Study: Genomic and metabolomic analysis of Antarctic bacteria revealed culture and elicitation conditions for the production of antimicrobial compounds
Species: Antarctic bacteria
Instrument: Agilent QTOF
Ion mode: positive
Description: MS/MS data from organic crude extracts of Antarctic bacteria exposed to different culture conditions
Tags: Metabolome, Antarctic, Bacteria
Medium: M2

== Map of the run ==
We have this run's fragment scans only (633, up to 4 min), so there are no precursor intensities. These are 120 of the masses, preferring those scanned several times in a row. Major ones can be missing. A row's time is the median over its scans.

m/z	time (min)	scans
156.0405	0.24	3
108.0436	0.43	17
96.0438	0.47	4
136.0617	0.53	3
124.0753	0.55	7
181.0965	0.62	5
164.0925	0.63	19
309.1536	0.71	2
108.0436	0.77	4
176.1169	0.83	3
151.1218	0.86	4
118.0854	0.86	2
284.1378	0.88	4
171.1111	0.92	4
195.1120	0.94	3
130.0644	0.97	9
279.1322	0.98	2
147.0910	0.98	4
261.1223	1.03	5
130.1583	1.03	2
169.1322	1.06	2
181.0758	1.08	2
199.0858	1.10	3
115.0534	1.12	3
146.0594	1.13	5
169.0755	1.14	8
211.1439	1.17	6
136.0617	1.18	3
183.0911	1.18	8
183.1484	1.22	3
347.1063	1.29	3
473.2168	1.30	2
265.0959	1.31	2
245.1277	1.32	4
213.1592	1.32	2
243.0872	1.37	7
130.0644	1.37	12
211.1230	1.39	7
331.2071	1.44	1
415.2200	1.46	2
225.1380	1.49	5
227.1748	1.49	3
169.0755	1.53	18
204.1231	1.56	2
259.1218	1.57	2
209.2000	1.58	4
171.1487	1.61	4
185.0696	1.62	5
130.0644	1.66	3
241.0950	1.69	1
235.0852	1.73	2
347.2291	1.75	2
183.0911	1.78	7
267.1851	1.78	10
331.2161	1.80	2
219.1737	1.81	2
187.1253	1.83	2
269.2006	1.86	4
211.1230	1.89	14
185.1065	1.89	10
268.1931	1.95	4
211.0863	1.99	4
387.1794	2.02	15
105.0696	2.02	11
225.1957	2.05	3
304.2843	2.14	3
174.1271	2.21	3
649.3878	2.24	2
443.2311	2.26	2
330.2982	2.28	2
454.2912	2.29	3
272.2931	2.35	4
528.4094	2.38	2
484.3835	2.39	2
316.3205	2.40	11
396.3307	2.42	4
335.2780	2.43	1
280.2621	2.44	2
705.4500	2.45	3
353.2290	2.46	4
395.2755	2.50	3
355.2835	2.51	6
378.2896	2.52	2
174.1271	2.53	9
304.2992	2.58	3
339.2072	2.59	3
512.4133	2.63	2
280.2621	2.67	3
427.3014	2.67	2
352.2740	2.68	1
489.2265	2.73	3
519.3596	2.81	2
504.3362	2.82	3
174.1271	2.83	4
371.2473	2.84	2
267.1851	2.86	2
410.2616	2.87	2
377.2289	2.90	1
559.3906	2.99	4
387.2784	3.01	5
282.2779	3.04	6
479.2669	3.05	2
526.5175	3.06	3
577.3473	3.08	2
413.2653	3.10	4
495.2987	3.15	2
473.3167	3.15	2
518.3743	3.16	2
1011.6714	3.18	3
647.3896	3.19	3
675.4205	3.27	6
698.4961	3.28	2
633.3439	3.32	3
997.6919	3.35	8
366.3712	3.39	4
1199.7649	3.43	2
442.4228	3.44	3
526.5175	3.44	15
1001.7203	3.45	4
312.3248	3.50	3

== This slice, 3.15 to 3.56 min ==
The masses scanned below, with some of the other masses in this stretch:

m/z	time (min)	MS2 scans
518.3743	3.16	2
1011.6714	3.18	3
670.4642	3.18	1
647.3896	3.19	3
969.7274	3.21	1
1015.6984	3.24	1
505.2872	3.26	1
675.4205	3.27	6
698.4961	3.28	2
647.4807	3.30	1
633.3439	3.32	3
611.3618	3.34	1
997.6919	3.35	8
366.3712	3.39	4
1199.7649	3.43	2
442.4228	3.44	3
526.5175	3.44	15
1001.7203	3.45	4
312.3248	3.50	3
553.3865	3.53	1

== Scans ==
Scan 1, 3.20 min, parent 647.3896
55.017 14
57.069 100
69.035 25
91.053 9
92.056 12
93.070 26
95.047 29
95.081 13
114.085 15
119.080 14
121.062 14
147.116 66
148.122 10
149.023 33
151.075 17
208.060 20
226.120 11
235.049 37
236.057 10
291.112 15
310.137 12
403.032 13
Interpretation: Small ions: 119.080 C4H11N2O2+, 93.070 C7H9+, 69.035 C4H5O+, 57.069 C4H9+, 55.017 C3H3O+.

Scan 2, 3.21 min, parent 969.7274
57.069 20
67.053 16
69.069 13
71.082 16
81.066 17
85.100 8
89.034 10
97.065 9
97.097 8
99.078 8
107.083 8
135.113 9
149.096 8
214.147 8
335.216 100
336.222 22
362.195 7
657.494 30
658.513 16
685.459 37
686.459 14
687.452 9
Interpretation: Ion formula probably C57H102NaO10+.
Annotated peaks:
- 685.459 = C39H66NaO8+
- 335.216 = C18H32NaO4+
- 149.096 = C10H13O+
- 97.065 = C6H9O+
- 85.100 = C6H13+
- 69.069 = C5H9+
- 57.069 = C4H9+

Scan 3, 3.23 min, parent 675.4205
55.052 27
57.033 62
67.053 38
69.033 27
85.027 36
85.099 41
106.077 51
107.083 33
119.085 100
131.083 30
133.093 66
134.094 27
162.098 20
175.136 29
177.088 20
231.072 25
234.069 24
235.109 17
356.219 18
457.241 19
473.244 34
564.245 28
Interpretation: Small ions: 85.099 C6H13+, 57.033 C3H5O+.

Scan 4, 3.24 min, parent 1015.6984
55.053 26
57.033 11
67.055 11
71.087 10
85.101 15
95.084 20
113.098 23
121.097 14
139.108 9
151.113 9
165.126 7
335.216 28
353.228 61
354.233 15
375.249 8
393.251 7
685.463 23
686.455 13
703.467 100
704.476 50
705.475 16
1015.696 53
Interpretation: Small ions: 85.101 C6H13+, 67.055 C5H7+, 57.033 C3H5O+, 55.053 C4H7+.

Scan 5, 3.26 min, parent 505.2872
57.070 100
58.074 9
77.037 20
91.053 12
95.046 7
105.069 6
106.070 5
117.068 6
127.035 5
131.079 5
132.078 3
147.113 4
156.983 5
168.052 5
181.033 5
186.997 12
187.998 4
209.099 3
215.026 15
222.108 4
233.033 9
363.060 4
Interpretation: Ion formula probably C29H46O3PS+.
Candidates for C29H45O3PS [M+H]+, with the chance of each:
- 0.15 CSP(=O)(Oc1ccc(C(C)(C)C)cc1C(C)(C)C)Oc1ccc(C(C)(C)C)cc1C(C)(C)C (in silico)
- 0.85 other
Annotated peaks:
- 105.069 = C8H9+
- 91.053 = C7H7+
- 77.037 = C6H5+
- 57.070 = C4H9+

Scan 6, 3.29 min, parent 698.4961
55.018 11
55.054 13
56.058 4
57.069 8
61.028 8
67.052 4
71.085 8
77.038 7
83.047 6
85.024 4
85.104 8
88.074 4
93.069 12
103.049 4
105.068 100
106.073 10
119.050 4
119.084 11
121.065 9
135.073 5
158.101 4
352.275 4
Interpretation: Small ions: 71.085 C5H11+, 61.028 C2H5O2+, 57.069 C4H9+, 55.054 C4H7+, 55.018 C3H3O+.

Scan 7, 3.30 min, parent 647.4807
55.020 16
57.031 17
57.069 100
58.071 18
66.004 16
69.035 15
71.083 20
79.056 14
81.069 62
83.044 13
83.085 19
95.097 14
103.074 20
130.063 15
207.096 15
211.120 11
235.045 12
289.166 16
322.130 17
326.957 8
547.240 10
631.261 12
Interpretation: Small ions: 83.085 C6H11+, 57.069 C4H9+.

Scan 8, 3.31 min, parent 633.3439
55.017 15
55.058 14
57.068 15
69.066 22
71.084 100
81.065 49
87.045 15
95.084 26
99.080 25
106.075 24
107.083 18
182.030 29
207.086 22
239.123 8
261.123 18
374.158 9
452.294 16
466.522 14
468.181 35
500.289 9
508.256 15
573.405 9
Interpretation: The ion is C40H51NaO3P+. This ion alone may not settle the call.

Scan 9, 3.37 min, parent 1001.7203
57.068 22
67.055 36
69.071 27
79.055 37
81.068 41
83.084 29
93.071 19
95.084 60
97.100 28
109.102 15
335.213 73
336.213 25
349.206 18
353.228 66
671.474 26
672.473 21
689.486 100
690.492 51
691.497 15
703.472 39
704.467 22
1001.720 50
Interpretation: Small ions: 109.102 C8H13+, 97.100 C7H13+, 93.071 C7H9+, 83.084 C6H11+, 79.055 C6H7+, 69.071 C5H9+, 67.055 C5H7+, 57.068 C4H9+.

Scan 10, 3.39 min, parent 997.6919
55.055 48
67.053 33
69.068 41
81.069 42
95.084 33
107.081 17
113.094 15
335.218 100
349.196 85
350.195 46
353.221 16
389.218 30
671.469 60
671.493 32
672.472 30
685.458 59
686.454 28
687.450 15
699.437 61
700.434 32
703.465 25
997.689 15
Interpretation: Likely formula C57H98O12 ([M+Na]+, ion C57H98NaO12+).
Annotated peaks:
- 997.689 = C57H98NaO12+ precursor
- 687.450 = C40H63O9+
- 685.458 = C39H66NaO8+
- 389.218 = C19H33O8+
- 81.069 = C6H9+
- 55.055 = C4H7+

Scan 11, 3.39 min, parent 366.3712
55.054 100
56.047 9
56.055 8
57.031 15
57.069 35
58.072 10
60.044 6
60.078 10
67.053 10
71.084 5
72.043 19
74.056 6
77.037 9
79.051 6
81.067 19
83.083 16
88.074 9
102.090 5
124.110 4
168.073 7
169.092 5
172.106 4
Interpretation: Tentative formulas, best first: C24H48NO+ 0.73. If right, neutral C24H47NO, [M+H]+. If C24H48NO+: fragment formulas: 102.090 C5H12NO+, 88.074 C4H10NO+, 77.037 C6H5+, 72.043 C3H6NO+, 67.053 C5H7+, 60.044 C2H6NO+, 57.069 C4H9+, 55.054 C4H7+.

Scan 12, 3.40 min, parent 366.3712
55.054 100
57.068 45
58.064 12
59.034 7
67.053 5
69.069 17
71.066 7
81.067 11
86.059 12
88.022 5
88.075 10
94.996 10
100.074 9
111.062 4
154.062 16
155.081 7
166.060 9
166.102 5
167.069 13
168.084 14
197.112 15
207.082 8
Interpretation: Tentative formulas, best first: C24H48NO+ 0.73. If right, neutral C24H47NO, [M+H]+. If C24H48NO+: assigned product ions: 100.074 C5H10NO+, 88.075 C4H10NO+, 86.059 C4H8NO+, 69.069 C5H9+, 67.053 C5H7+, 58.064 C3H8N+, 57.068 C4H9+, 55.054 C4H7+.

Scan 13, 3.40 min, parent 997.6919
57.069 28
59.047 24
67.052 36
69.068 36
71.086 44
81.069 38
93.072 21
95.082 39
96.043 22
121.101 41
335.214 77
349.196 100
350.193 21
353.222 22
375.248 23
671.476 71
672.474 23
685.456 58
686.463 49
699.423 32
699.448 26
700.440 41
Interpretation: Likely formula C57H98O12 ([M+Na]+, ion C57H98NaO12+).
Annotated peaks:
- 671.476 = C37H67O10+
- 375.248 = C21H36NaO4+
- 121.101 = C9H13+
- 81.069 = C6H9+
- 71.086 = C5H11+
- 69.068 = C5H9+
- 57.069 = C4H9+

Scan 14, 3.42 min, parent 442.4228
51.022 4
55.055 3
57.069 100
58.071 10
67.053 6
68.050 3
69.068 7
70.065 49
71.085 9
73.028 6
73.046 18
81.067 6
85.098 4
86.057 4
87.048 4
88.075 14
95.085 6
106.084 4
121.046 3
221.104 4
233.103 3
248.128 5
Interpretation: Tentative formulas, best first: C27H56NO3+ 0.58. If right, neutral C27H55NO3, [M+H]+. If C27H56NO3+: fragment formulas: 95.085 C7H11+, 88.075 C4H10NO+, 73.028 C3H5O2+, 71.085 C5H11+, 70.065 C4H8N+, 69.068 C5H9+, 67.053 C5H7+, 57.069 C4H9+.

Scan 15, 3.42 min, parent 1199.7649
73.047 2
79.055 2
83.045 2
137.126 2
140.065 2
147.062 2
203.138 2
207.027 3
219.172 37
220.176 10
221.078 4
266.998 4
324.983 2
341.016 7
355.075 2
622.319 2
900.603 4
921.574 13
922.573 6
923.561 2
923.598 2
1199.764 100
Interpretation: [M+Na]+ of C73H108O12, probably Antioxidant 1010, CC(C)(C)c1cc(CCC(=O)OCC(COC(=O)CCc2cc(C(C)(C)C)c(O)c(C(C)(C)C)c2)(COC(=O)CCc2cc(C(C)(C)C)c(O)c(C(C)(C)C)c2)COC(=O)CCc2cc(C(C)(C)C)c(O)c(C(C)(C)C)c2)cc(C(C)(C)C)c1O. A better scan would help confirm this.
Candidates for C73H108O12 [M+Na]+, with the chance of each:
- 0.86 Antioxidant 1010, CC(C)(C)c1cc(CCC(=O)OCC(COC(=O)CCc2cc(C(C)(C)C)c(O)c(C(C)(C)C)c2)(COC(=O)CCc2cc(C(C)(C)C)c(O)c(C(C)(C)C)c2)COC(=O)CCc2cc(C(C)(C)C)c(O)c(C(C)(C)C)c2)cc(C(C)(C)C)c1O
- 0.14 other
Annotated peaks:
- 1199.764 = C73H108NaO12+ precursor
- 341.016 = C13H9O11+
- 203.138 = C12H20NaO+
- 79.055 = C6H7+

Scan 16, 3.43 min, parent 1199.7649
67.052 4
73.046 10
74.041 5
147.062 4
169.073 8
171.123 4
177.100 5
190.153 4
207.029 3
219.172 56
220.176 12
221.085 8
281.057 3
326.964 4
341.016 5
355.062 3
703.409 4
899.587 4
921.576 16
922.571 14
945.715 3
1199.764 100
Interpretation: [M+Na]+ of C73H108O12, probably Antioxidant 1010, CC(C)(C)c1cc(CCC(=O)OCC(COC(=O)CCc2cc(C(C)(C)C)c(O)c(C(C)(C)C)c2)(COC(=O)CCc2cc(C(C)(C)C)c(O)c(C(C)(C)C)c2)COC(=O)CCc2cc(C(C)(C)C)c(O)c(C(C)(C)C)c2)cc(C(C)(C)C)c1O. Likely class: Carboxylic acids and derivatives. A better scan would help confirm this.
Candidates for C73H108O12 [M+Na]+, with the chance of each:
- 0.86 Antioxidant 1010, CC(C)(C)c1cc(CCC(=O)OCC(COC(=O)CCc2cc(C(C)(C)C)c(O)c(C(C)(C)C)c2)(COC(=O)CCc2cc(C(C)(C)C)c(O)c(C(C)(C)C)c2)COC(=O)CCc2cc(C(C)(C)C)c(O)c(C(C)(C)C)c2)cc(C(C)(C)C)c1O
- 0.14 other
Annotated peaks:
- 1199.764 = C73H108NaO12+ precursor
- 341.016 = C13H9O11+
- 207.029 = C10H7O5+

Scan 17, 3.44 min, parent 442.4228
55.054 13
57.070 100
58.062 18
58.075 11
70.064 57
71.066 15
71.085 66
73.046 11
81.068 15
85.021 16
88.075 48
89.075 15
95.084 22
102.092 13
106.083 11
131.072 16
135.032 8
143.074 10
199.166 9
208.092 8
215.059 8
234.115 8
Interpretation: Tentative formulas, best first: C27H56NO3+ 0.63. If right, neutral C27H55NO3, [M+H]+. If C27H56NO3+: peaks explained: 102.092 C5H12NO+, 95.084 C7H11+, 88.075 C4H10NO+, 81.068 C6H9+, 71.085 C5H11+, 70.064 C4H8N+, 57.070 C4H9+, 55.054 C4H7+.

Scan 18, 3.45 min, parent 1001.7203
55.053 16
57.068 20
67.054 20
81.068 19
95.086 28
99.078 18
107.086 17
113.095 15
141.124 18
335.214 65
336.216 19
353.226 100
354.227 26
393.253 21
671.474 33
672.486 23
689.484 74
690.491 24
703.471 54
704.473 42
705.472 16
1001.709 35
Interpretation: Ion formula probably C57H102NaO12+.
Annotated peaks:
- 113.095 = C7H13O+
- 107.086 = C8H11+
- 99.078 = C6H11O+
- 95.086 = C7H11+
- 67.054 = C5H7+
- 57.068 = C4H9+
- 55.053 = C4H7+

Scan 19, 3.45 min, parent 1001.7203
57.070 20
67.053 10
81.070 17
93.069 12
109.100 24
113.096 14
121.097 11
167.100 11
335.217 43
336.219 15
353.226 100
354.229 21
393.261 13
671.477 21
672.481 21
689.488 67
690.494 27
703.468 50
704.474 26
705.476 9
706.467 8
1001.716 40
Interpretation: Ion formula probably C57H102NaO12+.
Annotated peaks:
- 1001.716 = C57H102NaO12+ precursor
- 703.468 = C39H68NaO9+
- 335.217 = C18H32NaO4+
- 113.096 = C7H13O+
- 93.069 = C7H9+
- 81.070 = C6H9+
- 57.070 = C4H9+

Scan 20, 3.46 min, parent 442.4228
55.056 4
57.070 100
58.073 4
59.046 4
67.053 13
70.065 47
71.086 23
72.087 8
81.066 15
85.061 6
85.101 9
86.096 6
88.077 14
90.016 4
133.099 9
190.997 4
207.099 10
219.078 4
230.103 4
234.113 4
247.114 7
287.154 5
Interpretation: Tentative formulas, best first: C27H56NO3+ 0.67. If right, neutral C27H55NO3, [M+H]+. If C27H56NO3+: fragment formulas: 88.077 C4H10NO+, 86.096 C5H12N+, 85.101 C6H13+, 71.086 C5H11+, 70.065 C4H8N+, 67.053 C5H7+, 57.070 C4H9+.

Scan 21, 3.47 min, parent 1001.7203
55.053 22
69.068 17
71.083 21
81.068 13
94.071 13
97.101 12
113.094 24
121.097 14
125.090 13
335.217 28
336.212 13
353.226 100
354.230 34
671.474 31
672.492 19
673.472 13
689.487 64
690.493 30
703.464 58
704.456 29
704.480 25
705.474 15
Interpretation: Small ions: 97.101 C7H13+, 55.053 C4H7+.

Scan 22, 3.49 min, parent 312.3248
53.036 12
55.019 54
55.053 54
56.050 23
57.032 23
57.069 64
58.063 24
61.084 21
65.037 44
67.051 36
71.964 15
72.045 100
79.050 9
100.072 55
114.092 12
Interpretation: Likely formula C20H41NO ([M+H]+, ion C20H42NO+).
Annotated peaks:
- 114.092 = C6H12NO+ loss of C14H30
- 72.045 = C3H6NO+
- 57.069 = C4H9+
- 57.032 = C3H5O+
- 56.050 = C3H6N+
- 55.053 = C4H7+
- 55.019 = C3H3O+

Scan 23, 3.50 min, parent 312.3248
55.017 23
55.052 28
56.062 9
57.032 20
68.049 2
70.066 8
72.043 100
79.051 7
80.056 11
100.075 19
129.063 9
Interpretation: Likely formula C20H41NO ([M+H]+, ion C20H42NO+).
Annotated peaks:
- 100.075 = C5H10NO+
- 72.043 = C3H6NO+
- 70.066 = C4H8N+
- 57.032 = C3H5O+
- 55.017 = C3H3O+

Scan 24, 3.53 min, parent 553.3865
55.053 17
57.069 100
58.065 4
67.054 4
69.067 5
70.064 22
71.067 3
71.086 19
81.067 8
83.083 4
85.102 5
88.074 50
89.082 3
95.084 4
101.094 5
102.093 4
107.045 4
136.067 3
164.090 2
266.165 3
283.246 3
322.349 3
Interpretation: Small ions: 88.074 C4H10NO+, 85.102 C6H13+, 71.086 C5H11+, 70.064 C4H8N+, 57.069 C4H9+, 55.053 C4H7+. Possible markers: 70.064 (proline immonium).

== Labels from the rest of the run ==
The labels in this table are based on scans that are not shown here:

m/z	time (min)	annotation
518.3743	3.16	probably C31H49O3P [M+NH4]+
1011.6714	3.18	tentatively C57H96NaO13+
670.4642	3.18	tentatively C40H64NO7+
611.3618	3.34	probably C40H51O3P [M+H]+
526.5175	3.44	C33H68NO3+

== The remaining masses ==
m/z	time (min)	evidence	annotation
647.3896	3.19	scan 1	unassigned
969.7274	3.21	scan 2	tentatively C57H102NaO10+
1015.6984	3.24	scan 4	unassigned
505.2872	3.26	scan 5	tentatively C29H46O3PS+
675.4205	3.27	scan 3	unassigned
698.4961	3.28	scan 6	unassigned
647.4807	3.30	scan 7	unassigned
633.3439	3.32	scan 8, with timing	probably [M+Na]+ of the molecule that gives 611.3618 (C40H51O3P)
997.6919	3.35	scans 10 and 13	probably C57H98O12 [M+Na]+
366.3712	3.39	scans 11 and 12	unassigned
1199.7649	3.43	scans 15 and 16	likely Antioxidant 1010, C73H108O12 [M+Na]+, usually a lab contaminant
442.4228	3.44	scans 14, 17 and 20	unassigned
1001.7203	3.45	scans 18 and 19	tentatively C57H102NaO12+
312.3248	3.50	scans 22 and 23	probably C20H41NO [M+H]+
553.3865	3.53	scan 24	unassigned

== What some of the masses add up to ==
- At 3.34 min, 2 masses probably come from one molecule, C40H51O3P: 611.3618 [M+H]+ and 633.3439 [M+Na]+.